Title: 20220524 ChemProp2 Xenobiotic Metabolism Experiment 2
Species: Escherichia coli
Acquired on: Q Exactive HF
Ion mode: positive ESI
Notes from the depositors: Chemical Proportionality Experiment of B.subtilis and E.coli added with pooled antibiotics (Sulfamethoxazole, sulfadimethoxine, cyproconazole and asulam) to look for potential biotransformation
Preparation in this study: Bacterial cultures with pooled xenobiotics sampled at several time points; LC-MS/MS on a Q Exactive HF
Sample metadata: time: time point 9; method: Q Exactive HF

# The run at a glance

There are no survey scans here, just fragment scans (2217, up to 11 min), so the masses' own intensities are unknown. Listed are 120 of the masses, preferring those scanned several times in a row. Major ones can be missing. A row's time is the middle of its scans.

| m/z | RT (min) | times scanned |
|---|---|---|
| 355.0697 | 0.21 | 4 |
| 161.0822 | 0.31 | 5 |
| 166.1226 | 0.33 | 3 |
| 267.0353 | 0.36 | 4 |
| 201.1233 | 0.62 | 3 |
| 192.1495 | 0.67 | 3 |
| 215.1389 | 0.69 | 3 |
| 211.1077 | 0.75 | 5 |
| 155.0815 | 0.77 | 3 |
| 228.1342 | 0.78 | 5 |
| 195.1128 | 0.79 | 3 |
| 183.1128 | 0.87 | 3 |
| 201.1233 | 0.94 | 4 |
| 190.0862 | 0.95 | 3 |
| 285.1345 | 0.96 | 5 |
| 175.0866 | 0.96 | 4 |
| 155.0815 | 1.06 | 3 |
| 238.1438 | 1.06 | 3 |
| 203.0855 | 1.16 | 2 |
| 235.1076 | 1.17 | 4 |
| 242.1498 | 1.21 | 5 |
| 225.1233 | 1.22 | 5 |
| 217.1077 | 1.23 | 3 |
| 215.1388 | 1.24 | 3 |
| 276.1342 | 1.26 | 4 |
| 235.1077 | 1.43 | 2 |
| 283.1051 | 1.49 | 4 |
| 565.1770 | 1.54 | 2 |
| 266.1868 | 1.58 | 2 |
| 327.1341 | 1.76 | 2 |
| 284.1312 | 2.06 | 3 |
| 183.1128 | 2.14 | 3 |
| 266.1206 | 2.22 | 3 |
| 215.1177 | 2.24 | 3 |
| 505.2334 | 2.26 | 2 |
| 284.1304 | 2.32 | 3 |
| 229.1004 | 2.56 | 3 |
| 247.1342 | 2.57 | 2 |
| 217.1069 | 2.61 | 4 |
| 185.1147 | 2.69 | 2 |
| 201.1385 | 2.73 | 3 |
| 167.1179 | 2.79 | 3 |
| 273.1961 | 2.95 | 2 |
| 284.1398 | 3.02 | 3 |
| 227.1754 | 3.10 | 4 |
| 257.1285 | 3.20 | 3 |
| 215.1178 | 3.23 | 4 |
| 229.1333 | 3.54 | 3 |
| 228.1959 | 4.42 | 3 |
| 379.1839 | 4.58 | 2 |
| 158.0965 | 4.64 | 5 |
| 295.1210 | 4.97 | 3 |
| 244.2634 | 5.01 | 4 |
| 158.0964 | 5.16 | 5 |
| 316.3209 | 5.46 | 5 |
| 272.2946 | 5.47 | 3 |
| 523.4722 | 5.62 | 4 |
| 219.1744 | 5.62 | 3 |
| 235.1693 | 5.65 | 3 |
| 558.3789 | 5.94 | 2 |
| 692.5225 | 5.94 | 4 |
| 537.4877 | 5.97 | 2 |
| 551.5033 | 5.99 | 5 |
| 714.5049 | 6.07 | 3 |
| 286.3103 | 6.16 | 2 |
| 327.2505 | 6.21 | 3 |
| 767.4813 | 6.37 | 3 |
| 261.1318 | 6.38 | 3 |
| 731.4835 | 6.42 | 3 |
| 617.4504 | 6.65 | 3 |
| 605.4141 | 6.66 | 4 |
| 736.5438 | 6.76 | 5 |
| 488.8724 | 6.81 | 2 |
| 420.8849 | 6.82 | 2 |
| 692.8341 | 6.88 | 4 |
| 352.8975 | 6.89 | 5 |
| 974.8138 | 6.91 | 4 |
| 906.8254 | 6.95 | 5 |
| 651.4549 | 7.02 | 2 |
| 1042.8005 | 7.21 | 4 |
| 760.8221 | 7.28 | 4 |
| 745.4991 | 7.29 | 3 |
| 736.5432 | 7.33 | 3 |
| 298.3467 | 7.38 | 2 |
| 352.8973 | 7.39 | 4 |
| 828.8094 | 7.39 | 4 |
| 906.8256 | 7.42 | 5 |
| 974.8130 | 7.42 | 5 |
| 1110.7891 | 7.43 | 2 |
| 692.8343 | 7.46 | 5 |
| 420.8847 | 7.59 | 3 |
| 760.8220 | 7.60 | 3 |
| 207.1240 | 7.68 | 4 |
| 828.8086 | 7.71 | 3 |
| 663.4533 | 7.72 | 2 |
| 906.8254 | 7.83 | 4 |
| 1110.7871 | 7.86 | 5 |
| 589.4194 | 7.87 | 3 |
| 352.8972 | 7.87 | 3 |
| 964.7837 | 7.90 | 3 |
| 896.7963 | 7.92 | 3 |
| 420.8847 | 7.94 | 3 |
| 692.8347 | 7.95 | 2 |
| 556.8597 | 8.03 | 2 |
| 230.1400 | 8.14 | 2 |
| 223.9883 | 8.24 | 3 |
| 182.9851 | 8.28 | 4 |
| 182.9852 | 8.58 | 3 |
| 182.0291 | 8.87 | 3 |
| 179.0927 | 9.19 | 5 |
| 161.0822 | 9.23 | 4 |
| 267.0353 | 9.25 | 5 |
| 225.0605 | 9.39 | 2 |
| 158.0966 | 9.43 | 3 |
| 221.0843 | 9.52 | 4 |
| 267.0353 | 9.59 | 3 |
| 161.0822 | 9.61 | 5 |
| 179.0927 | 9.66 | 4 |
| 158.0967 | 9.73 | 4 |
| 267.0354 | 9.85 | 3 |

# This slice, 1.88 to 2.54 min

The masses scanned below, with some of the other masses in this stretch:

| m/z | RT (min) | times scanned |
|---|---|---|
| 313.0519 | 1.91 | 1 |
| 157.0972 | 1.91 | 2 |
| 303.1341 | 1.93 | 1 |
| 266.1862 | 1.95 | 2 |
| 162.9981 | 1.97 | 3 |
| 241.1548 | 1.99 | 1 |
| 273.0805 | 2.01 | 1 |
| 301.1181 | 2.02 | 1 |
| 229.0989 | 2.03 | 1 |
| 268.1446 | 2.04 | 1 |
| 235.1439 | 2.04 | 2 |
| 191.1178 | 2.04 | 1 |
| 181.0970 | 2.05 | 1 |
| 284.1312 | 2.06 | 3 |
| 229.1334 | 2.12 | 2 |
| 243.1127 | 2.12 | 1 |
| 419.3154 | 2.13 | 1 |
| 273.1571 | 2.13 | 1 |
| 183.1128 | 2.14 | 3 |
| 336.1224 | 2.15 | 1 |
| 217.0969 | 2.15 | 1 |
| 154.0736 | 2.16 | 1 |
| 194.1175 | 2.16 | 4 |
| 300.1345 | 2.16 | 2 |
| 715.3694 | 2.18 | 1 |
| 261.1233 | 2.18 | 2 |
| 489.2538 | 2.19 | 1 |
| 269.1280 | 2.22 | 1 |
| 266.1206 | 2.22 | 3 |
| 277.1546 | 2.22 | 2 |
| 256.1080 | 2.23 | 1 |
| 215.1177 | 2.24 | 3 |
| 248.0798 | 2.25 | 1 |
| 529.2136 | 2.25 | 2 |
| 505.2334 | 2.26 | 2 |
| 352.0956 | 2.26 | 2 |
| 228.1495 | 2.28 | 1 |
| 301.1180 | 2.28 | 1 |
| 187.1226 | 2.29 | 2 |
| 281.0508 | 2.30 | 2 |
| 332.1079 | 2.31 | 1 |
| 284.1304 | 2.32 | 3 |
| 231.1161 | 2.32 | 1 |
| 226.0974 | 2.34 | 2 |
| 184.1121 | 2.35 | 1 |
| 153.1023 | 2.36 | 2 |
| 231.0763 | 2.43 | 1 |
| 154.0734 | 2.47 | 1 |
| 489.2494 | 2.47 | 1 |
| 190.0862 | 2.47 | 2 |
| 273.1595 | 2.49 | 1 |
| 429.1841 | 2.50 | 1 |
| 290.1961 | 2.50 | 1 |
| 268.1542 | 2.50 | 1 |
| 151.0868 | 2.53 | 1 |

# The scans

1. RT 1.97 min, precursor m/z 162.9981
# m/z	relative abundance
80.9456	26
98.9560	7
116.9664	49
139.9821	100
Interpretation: Likely inorganic or metal-containing ion. Confidence 0.80.

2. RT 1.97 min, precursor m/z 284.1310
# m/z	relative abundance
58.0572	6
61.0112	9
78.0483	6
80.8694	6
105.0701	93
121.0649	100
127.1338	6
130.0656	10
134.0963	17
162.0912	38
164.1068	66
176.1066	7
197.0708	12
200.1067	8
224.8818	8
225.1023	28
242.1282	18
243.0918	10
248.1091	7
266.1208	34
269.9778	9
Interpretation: Ion C14H22NO3S+, likely [M+H]+ of C14H21NO3S; structure open. A better scan would help confirm this. Confidence 0.89.
Fragment ions: 61.0112 = C2H5S+; 105.0701 = C8H9+; 121.0649 = C8H9O+; 130.0656 = C9H8N+; 134.0963 = C9H12N+; 162.0912 = C10H12NO+; 164.1068 = C10H14NO+; 176.1066 = C11H14NO+; 200.1067 = C13H14NO+; 266.1208 = C14H20NO2S+ (H2O lost)
Structure candidates for C14H21NO3S [M+H]+, most likely first: CSCC(O)C(O)C(C=O)NCCc1ccccc1 (in silico), p=0.10; not listed, p=0.90

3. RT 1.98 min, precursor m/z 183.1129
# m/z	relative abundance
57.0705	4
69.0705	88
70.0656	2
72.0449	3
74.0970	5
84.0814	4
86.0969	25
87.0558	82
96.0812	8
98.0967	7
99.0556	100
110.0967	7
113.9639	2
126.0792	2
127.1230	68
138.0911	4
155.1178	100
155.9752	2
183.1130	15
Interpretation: Ion formula probably C9H15N2O2+. Confidence 0.76.
Fragment ions: 69.0705 = C5H9+; 74.0970 = C4H12N+; 84.0814 = C5H10N+ (C4H5NO2 lost); 86.0969 = C5H12N+ (C4H3NO2 lost); 87.0558 = C3H7N2O+ (C6H8O lost); 96.0812 = C6H10N+ (C3H5NO2 lost); 98.0967 = C6H12N+ (C3H3NO2 lost); 99.0556 = C4H7N2O+ (C5H8O lost); 110.0967 = C7H12N+ (C2H3NO2 lost); 127.1230 = C7H15N2+ (C2O2 lost); 155.1178 = C8H15N2O+ (CO lost); 183.1130 = C9H15N2O2+ (precursor)
Structure candidates for C9H14N2O2 [M+H]+, most likely first: Cyclo-(dehydroAla-Ile), C=C1NC(=O)C(C(C)CC)NC1=O, p=0.08; Cyclo(dehydroala-Leu), C=C1NC(=O)C(CC(C)C)NC1=O, p=0.05; not listed, p=0.87

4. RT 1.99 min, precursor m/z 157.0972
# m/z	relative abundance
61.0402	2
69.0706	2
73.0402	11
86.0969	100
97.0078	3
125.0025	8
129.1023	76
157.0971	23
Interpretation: Ion C7H13N2O2+, likely [M+H]+ of C7H12N2O2; structure open. Confidence 0.73.
Fragment ions: 73.0402 = C2H5N2O+ (C5H8O lost); 86.0969 = C5H12N+ (C2HNO2 lost); 129.1023 = C6H13N2O+ (CO lost); 157.0971 = C7H13N2O2+ (precursor)
Structure candidates, most likely first: 5-isobutylhydantoin, CC(C)CC1NC(=O)NC1=O as [M+H]+, p=0.14; 5-butan-2-ylimidazolidine-2,4-dione, CCC(C)C1NC(=O)NC1=O as [M+H]+, p=0.05; CC(C)CC(NC(N)=O)C(=O)O as [M+H-H2O]+, p=0.04; not listed, p=0.77

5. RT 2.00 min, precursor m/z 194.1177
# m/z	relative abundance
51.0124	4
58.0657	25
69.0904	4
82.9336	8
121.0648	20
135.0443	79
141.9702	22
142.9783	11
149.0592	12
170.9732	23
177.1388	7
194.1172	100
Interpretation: The ion is C11H16NO2+. A better scan would help confirm this. Confidence 0.98.
Fragment ions: 58.0657 = C3H8N+; 121.0648 = C8H9O+ (C3H7NO lost); 135.0443 = C8H7O2+ (C3H9N lost); 149.0592 = C9H9O2+ (C2H7N lost); 194.1172 = C11H16NO2+ (precursor)

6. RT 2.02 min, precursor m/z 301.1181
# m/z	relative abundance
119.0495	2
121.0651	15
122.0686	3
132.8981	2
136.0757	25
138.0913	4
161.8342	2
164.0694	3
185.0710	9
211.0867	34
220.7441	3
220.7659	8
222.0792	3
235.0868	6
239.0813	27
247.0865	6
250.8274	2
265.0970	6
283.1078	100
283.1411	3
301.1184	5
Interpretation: Ion C16H17N2O4+, likely [M+H]+ of C16H16N2O4; structure open. Confidence 0.94.
Fragment ions: 121.0651 = C8H9O+; 136.0757 = C8H10NO+; 185.0710 = C11H9N2O+; 211.0867 = C13H11N2O+ (C3H6O3 lost); 235.0868 = C15H11N2O+; 239.0813 = C14H11N2O2+ (C2H6O2 lost); 247.0865 = C16H11N2O+ (3 H2O lost); 265.0970 = C16H13N2O2+ (2 H2O lost); 283.1078 = C16H15N2O3+ (H2O lost); 301.1184 = C16H17N2O4+ (precursor)

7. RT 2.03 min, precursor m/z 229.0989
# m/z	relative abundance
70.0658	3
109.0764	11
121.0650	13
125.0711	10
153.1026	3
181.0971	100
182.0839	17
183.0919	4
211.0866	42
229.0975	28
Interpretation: Ion C13H13N2O2+, likely [M+H]+ of C13H12N2O2; structure open.

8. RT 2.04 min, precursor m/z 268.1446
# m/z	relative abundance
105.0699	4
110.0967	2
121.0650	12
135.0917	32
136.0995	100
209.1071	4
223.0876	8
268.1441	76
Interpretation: The ion is C16H18N3O+. Confidence 0.99.
Fragment ions: 105.0699 = C8H9+; 121.0650 = C8H9O+; 135.0917 = C8H11N2+; 136.0995 = C8H12N2+•; 223.0876 = C14H11N2O+ (C2H7N lost); 268.1441 = C16H18N3O+ (precursor)
Structure candidates for C16H17N3O [M+H]+, most likely first: 3-[2-(dimethylamino)anilino]-1,3-dihydroindol-2-one, CN(C)c1ccccc1NC1C(=O)Nc2ccccc21, p=0.10; 3-[4-(dimethylamino)anilino]-1,3-dihydroindol-2-one, CN(C)c1ccc(NC2C(=O)Nc3ccccc32)cc1, p=0.06; not listed, p=0.84

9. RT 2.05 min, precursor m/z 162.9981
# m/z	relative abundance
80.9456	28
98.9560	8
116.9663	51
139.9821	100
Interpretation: Likely inorganic or metal-containing ion. Confidence 0.80.

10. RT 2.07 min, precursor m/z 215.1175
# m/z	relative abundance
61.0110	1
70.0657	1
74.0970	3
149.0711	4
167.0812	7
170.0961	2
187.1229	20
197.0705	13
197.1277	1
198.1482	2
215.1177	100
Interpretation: Ion C13H15N2O+, likely [M+H]+ of C13H14N2O; structure open. A better scan would help confirm this. Confidence 0.79.
Fragment ions: 70.0657 = C4H8N+; 149.0711 = C8H9N2O+ (C5H6 lost); 170.0961 = C12H12N+ (CH3NO lost); 187.1229 = C12H15N2+ (CO lost); 215.1177 = C13H15N2O+ (precursor)

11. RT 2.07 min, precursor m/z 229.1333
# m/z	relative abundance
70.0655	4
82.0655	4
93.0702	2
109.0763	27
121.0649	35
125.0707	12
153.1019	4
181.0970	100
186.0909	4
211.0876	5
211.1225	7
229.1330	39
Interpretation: Ion formula probably C14H17N2O+.

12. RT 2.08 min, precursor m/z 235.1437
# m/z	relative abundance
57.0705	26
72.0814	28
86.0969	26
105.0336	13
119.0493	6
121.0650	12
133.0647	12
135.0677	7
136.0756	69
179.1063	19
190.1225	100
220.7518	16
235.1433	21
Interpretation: The ion is C13H19N2O2+. A better scan would help confirm this. Confidence 0.95.
Fragment ions: 57.0705 = C4H9+; 72.0814 = C4H10N+; 86.0969 = C5H12N+; 105.0336 = C7H5O+; 119.0493 = C8H7O+; 121.0650 = C8H9O+; 133.0647 = C9H9O+; 136.0756 = C8H10NO+ (C5H9NO lost); 179.1063 = C11H15O2+ (C2H4N2 lost); 190.1225 = C12H16NO+ (CH3NO lost); 235.1433 = C13H19N2O2+ (precursor)

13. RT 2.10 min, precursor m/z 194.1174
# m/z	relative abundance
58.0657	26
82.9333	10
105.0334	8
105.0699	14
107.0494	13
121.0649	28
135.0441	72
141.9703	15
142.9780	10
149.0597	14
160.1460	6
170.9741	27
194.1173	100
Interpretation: Ion C11H16NO2+, likely [M+H]+ of C11H15NO2; structure open. Confidence 0.71.
Fragment ions: 58.0657 = C3H8N+; 105.0334 = C7H5O+ (C4H11NO lost); 105.0699 = C8H9+ (C3H7NO2 lost); 107.0494 = C7H7O+ (C4H9NO lost); 121.0649 = C8H9O+ (C3H7NO lost); 135.0441 = C8H7O2+ (C3H9N lost); 149.0597 = C9H9O2+ (C2H7N lost); 194.1173 = C11H16NO2+ (precursor)

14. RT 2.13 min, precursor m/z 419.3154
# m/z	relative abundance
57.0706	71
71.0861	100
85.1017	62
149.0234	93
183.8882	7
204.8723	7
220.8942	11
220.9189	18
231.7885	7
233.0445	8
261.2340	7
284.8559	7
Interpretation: Ion C26H43O4+, likely [M+H]+ of C26H42O4; structure open. Confidence 0.96. Class: Benzene and substituted derivatives.
Fragment ions: 57.0706 = C4H9+; 71.0861 = C5H11+; 85.1017 = C6H13+; 149.0234 = C8H5O3+

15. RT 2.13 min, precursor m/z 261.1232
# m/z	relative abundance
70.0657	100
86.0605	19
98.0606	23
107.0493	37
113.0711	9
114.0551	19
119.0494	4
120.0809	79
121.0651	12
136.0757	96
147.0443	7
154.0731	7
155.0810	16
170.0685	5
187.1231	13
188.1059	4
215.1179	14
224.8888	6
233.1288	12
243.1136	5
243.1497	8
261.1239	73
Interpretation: Ion C14H17N2O3+, likely [M+H]+ of C14H16N2O3; structure open. Confidence 0.91. Class: Carboxylic acids and derivatives.
Fragment ions: 70.0657 = C4H8N+; 86.0605 = C4H8NO+; 98.0606 = C5H8NO+; 107.0493 = C7H7O+; 113.0711 = C5H9N2O+; 114.0551 = C5H8NO2+; 119.0494 = C8H7O+; 120.0809 = C8H10N+; 121.0651 = C8H9O+; 136.0757 = C8H10NO+; 147.0443 = C9H7O2+; 155.0810 = C7H11N2O2+; 187.1231 = C12H15N2+ (C2H2O3 lost); 215.1179 = C13H15N2O+ (CH2O2 lost); 233.1288 = C13H17N2O2+ (CO lost); 243.1136 = C14H15N2O2+ (H2O lost); 261.1239 = C14H17N2O3+ (precursor)

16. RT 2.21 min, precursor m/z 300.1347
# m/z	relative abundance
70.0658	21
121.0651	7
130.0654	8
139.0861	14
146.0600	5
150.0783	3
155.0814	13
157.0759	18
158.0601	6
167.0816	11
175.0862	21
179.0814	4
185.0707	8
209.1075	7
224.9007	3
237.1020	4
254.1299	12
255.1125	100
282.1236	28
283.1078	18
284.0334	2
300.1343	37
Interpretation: Tentatively O=C1C2CC3(O)c4ccccc4NC3N2C(=O)C2CCCN12 or a related isomer (C16H17N3O3, [M+H]+). Confidence 0.51.
Fragment ions: 70.0658 = C4H8N+; 121.0651 = C8H9O+; 130.0654 = C9H8N+; 139.0861 = C7H11N2O+; 146.0600 = C9H8NO+; 155.0814 = C7H11N2O2+; 157.0759 = C10H9N2+; 158.0601 = C10H8NO+; 167.0816 = C8H11N2O2+; 175.0862 = C10H11N2O+; 179.0814 = C9H11N2O2+; 185.0707 = C11H9N2O+; 209.1075 = C14H13N2+ (C2H5NO3 lost); 237.1020 = C15H13N2O+ (CH5NO2 lost); 254.1299 = C15H16N3O+ (CH2O2 lost); 255.1125 = C15H15N2O2+ (CH3NO lost); 282.1236 = C16H16N3O2+ (H2O lost); 283.1078 = C16H15N2O3+ (NH3 lost); 300.1343 = C16H18N3O3+ (precursor)

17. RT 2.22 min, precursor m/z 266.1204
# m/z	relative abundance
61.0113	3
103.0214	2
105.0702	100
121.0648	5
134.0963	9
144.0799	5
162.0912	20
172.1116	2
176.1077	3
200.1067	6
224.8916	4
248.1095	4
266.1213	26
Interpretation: Ion formula probably C14H20NO2S+. Confidence 0.51.
Fragment ions: 105.0702 = C8H9+; 121.0648 = C8H9O+; 134.0963 = C9H12N+; 162.0912 = C10H12NO+; 200.1067 = C13H14NO+; 266.1213 = C14H20NO2S+ (precursor)

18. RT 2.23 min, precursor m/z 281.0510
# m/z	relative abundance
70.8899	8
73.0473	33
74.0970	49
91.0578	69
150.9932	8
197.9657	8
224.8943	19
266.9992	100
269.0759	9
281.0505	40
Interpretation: Likely siloxane background ion. Confidence 0.95.

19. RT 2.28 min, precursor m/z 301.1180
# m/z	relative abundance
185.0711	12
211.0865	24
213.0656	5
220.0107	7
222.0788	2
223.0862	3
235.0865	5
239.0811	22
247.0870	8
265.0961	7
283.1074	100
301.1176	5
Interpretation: Tentatively 3,4,5-trihydroxy-1-(9H-pyrido[3,4-b]indol-1-yl)pentan-1-one, O=C(CC(O)C(O)CO)c1nccc2c1[nH]c1ccccc12 (C16H16N2O4, [M+H]+). Confidence 0.64. Class: Harmala alkaloids.
Fragment ions: 185.0711 = C11H9N2O+; 211.0865 = C13H11N2O+ (C3H6O3 lost); 213.0656 = C12H9N2O2+ (C4H8O2 lost); 235.0865 = C15H11N2O+; 239.0811 = C14H11N2O2+ (C2H6O2 lost); 247.0870 = C16H11N2O+ (3 H2O lost); 283.1074 = C16H15N2O3+ (H2O lost); 301.1176 = C16H17N2O4+ (precursor)
Structure candidates for C16H16N2O4 [M+H]+, most likely first: 3,4,5-trihydroxy-1-(9H-pyrido[3,4-b]indol-1-yl)pentan-1-one, O=C(CC(O)C(O)CO)c1nccc2c1[nH]c1ccccc12, p=0.64; 3,4,5-trihydroxy-2-(9H-pyrido[3,4-b]indol-1-yl)pentanal, O=CC(c1nccc2c1[nH]c1ccccc12)C(O)C(O)CO, p=0.03; not listed, p=0.33

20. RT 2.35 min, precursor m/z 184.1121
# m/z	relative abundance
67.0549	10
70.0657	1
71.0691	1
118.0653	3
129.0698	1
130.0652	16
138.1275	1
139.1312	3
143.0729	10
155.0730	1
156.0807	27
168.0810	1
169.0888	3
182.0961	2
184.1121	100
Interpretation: The ion is C13H14N+. Confidence 0.99.
Fragment ions: 67.0549 = C5H7+; 118.0653 = C8H8N+ (C5H6 lost); 130.0652 = C9H8N+ (C4H6 lost); 143.0729 = C10H9N+•; 156.0807 = C11H10N+ (C2H4 lost); 169.0888 = C12H11N+•; 184.1121 = C13H14N+ (precursor)

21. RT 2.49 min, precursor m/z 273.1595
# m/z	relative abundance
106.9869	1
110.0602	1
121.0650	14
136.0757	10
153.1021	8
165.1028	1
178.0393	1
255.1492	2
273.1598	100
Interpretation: Ion formula probably C16H21N2O2+. Confidence 0.53.
Fragment ions: 110.0602 = C6H8NO+; 121.0650 = C8H9O+; 136.0757 = C8H10NO+; 153.1021 = C8H13N2O+; 165.1028 = C9H13N2O+; 255.1492 = C16H19N2O+ (H2O lost); 273.1598 = C16H21N2O2+ (precursor)
Structure candidates for C16H20N2O2 [M+H]+, most likely first: 4-[2-[2-[2-(4-hydroxyphenyl)ethyl]hydrazinyl]ethyl]phenol, Oc1ccc(CCNNCCc2ccc(O)cc2)cc1, p=0.13; not listed, p=0.87

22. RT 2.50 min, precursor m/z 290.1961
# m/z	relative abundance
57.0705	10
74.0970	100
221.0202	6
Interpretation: The ion is C14H28NO5+. Confidence 0.94.
Fragment ions: 57.0705 = C4H9+; 74.0970 = C4H12N+

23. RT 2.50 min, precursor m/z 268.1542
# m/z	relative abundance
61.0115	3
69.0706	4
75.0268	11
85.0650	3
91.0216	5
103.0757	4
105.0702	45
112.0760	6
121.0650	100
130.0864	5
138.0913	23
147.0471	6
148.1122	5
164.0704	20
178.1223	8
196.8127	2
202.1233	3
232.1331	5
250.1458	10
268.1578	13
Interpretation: Ion C14H22NO4+, likely [M+H]+ of C14H21NO4; structure open. Confidence 0.98. Class: Phenols.
Fragment ions: 105.0702 = C8H9+; 112.0760 = C6H10NO+; 121.0650 = C8H9O+; 130.0864 = C6H12NO2+; 138.0913 = C8H12NO+; 148.1122 = C10H14N+; 164.0704 = C9H10NO2+; 178.1223 = C11H16NO+ (C3H6O3 lost); 232.1331 = C14H18NO2+ (2 H2O lost); 268.1578 = C14H22NO4+ (precursor)
Structure candidates for C14H21NO4 [M+H]+, most likely first: CC(C)(CO)C(O)C(=O)NCCc1ccc(O)cc1 (in silico), p=0.22; not listed, p=0.78

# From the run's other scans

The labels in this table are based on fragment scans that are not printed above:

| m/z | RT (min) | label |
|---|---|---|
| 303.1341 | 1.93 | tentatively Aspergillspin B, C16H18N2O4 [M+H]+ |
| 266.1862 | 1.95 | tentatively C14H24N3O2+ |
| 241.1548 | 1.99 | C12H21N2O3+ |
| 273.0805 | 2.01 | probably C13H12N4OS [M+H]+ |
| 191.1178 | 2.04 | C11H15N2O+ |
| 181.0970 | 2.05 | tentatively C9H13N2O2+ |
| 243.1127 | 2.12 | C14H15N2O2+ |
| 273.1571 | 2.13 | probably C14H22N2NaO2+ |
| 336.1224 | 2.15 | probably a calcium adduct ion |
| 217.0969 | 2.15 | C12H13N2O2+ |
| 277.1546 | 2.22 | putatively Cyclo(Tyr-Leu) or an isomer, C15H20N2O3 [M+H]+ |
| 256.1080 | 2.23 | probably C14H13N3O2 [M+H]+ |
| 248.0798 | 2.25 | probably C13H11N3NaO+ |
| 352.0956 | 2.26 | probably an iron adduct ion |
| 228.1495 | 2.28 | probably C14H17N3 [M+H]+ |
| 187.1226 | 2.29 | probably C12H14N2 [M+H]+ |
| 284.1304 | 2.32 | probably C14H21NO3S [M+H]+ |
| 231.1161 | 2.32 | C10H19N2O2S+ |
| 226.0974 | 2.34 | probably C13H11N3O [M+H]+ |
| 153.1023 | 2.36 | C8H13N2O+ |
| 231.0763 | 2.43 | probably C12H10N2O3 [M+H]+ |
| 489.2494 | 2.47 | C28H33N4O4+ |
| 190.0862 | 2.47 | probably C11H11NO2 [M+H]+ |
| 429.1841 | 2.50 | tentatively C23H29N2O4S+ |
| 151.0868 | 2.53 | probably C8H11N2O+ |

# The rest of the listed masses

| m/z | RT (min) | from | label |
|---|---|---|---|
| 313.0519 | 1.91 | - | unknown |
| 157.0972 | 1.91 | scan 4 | probably C7H12N2O2 [M+H]+ |
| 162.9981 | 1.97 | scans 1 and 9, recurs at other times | probably an inorganic or metal-containing ion (perhaps background, or a peak's tail) |
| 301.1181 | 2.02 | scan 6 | probably C16H16N2O4 [M+H]+ |
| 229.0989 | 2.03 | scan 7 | probably C13H12N2O2 [M+H]+ |
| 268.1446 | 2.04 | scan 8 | C16H18N3O+ |
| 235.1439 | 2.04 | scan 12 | probably C13H19N2O2+ |
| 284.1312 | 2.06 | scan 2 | probably C14H21NO3S [M+H]+ |
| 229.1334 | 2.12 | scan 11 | tentatively C14H17N2O+ |
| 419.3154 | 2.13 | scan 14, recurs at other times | probably C26H42O4 [M+H]+ (perhaps background, or a peak's tail) |
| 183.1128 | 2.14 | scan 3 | tentatively C9H15N2O2+ |
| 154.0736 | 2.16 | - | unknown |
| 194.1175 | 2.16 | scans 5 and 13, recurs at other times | probably C11H15NO2 [M+H]+ (perhaps background, or a peak's tail) |
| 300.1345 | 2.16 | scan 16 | tentatively O=C1C2CC3(O)c4ccccc4NC3N2C(=O)C2CCCN12 or an isomer, C16H17N3O3 [M+H]+ |
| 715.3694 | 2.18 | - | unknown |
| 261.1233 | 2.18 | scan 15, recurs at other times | probably C14H16N2O3 [M+H]+ (perhaps background, or a peak's tail) |
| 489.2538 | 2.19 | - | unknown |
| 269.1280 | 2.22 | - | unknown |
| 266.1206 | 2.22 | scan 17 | tentatively C14H20NO2S+ |
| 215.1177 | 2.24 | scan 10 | probably C13H14N2O [M+H]+ |
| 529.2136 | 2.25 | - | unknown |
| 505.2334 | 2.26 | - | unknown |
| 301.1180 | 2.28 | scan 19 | tentatively 3,4,5-trihydroxy-1-(9H-pyrido[3,4-b]indol-1-yl)pentan-1-one, C16H16N2O4 [M+H]+ |
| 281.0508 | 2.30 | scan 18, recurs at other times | probably a siloxane background ion (perhaps background, or a peak's tail) |
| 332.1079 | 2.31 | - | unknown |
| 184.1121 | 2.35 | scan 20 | C13H14N+ |
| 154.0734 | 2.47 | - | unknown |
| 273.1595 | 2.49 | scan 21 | tentatively C16H21N2O2+ |
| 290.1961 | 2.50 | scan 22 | C14H28NO5+ |
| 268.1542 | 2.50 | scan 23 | probably C14H21NO4 [M+H]+ |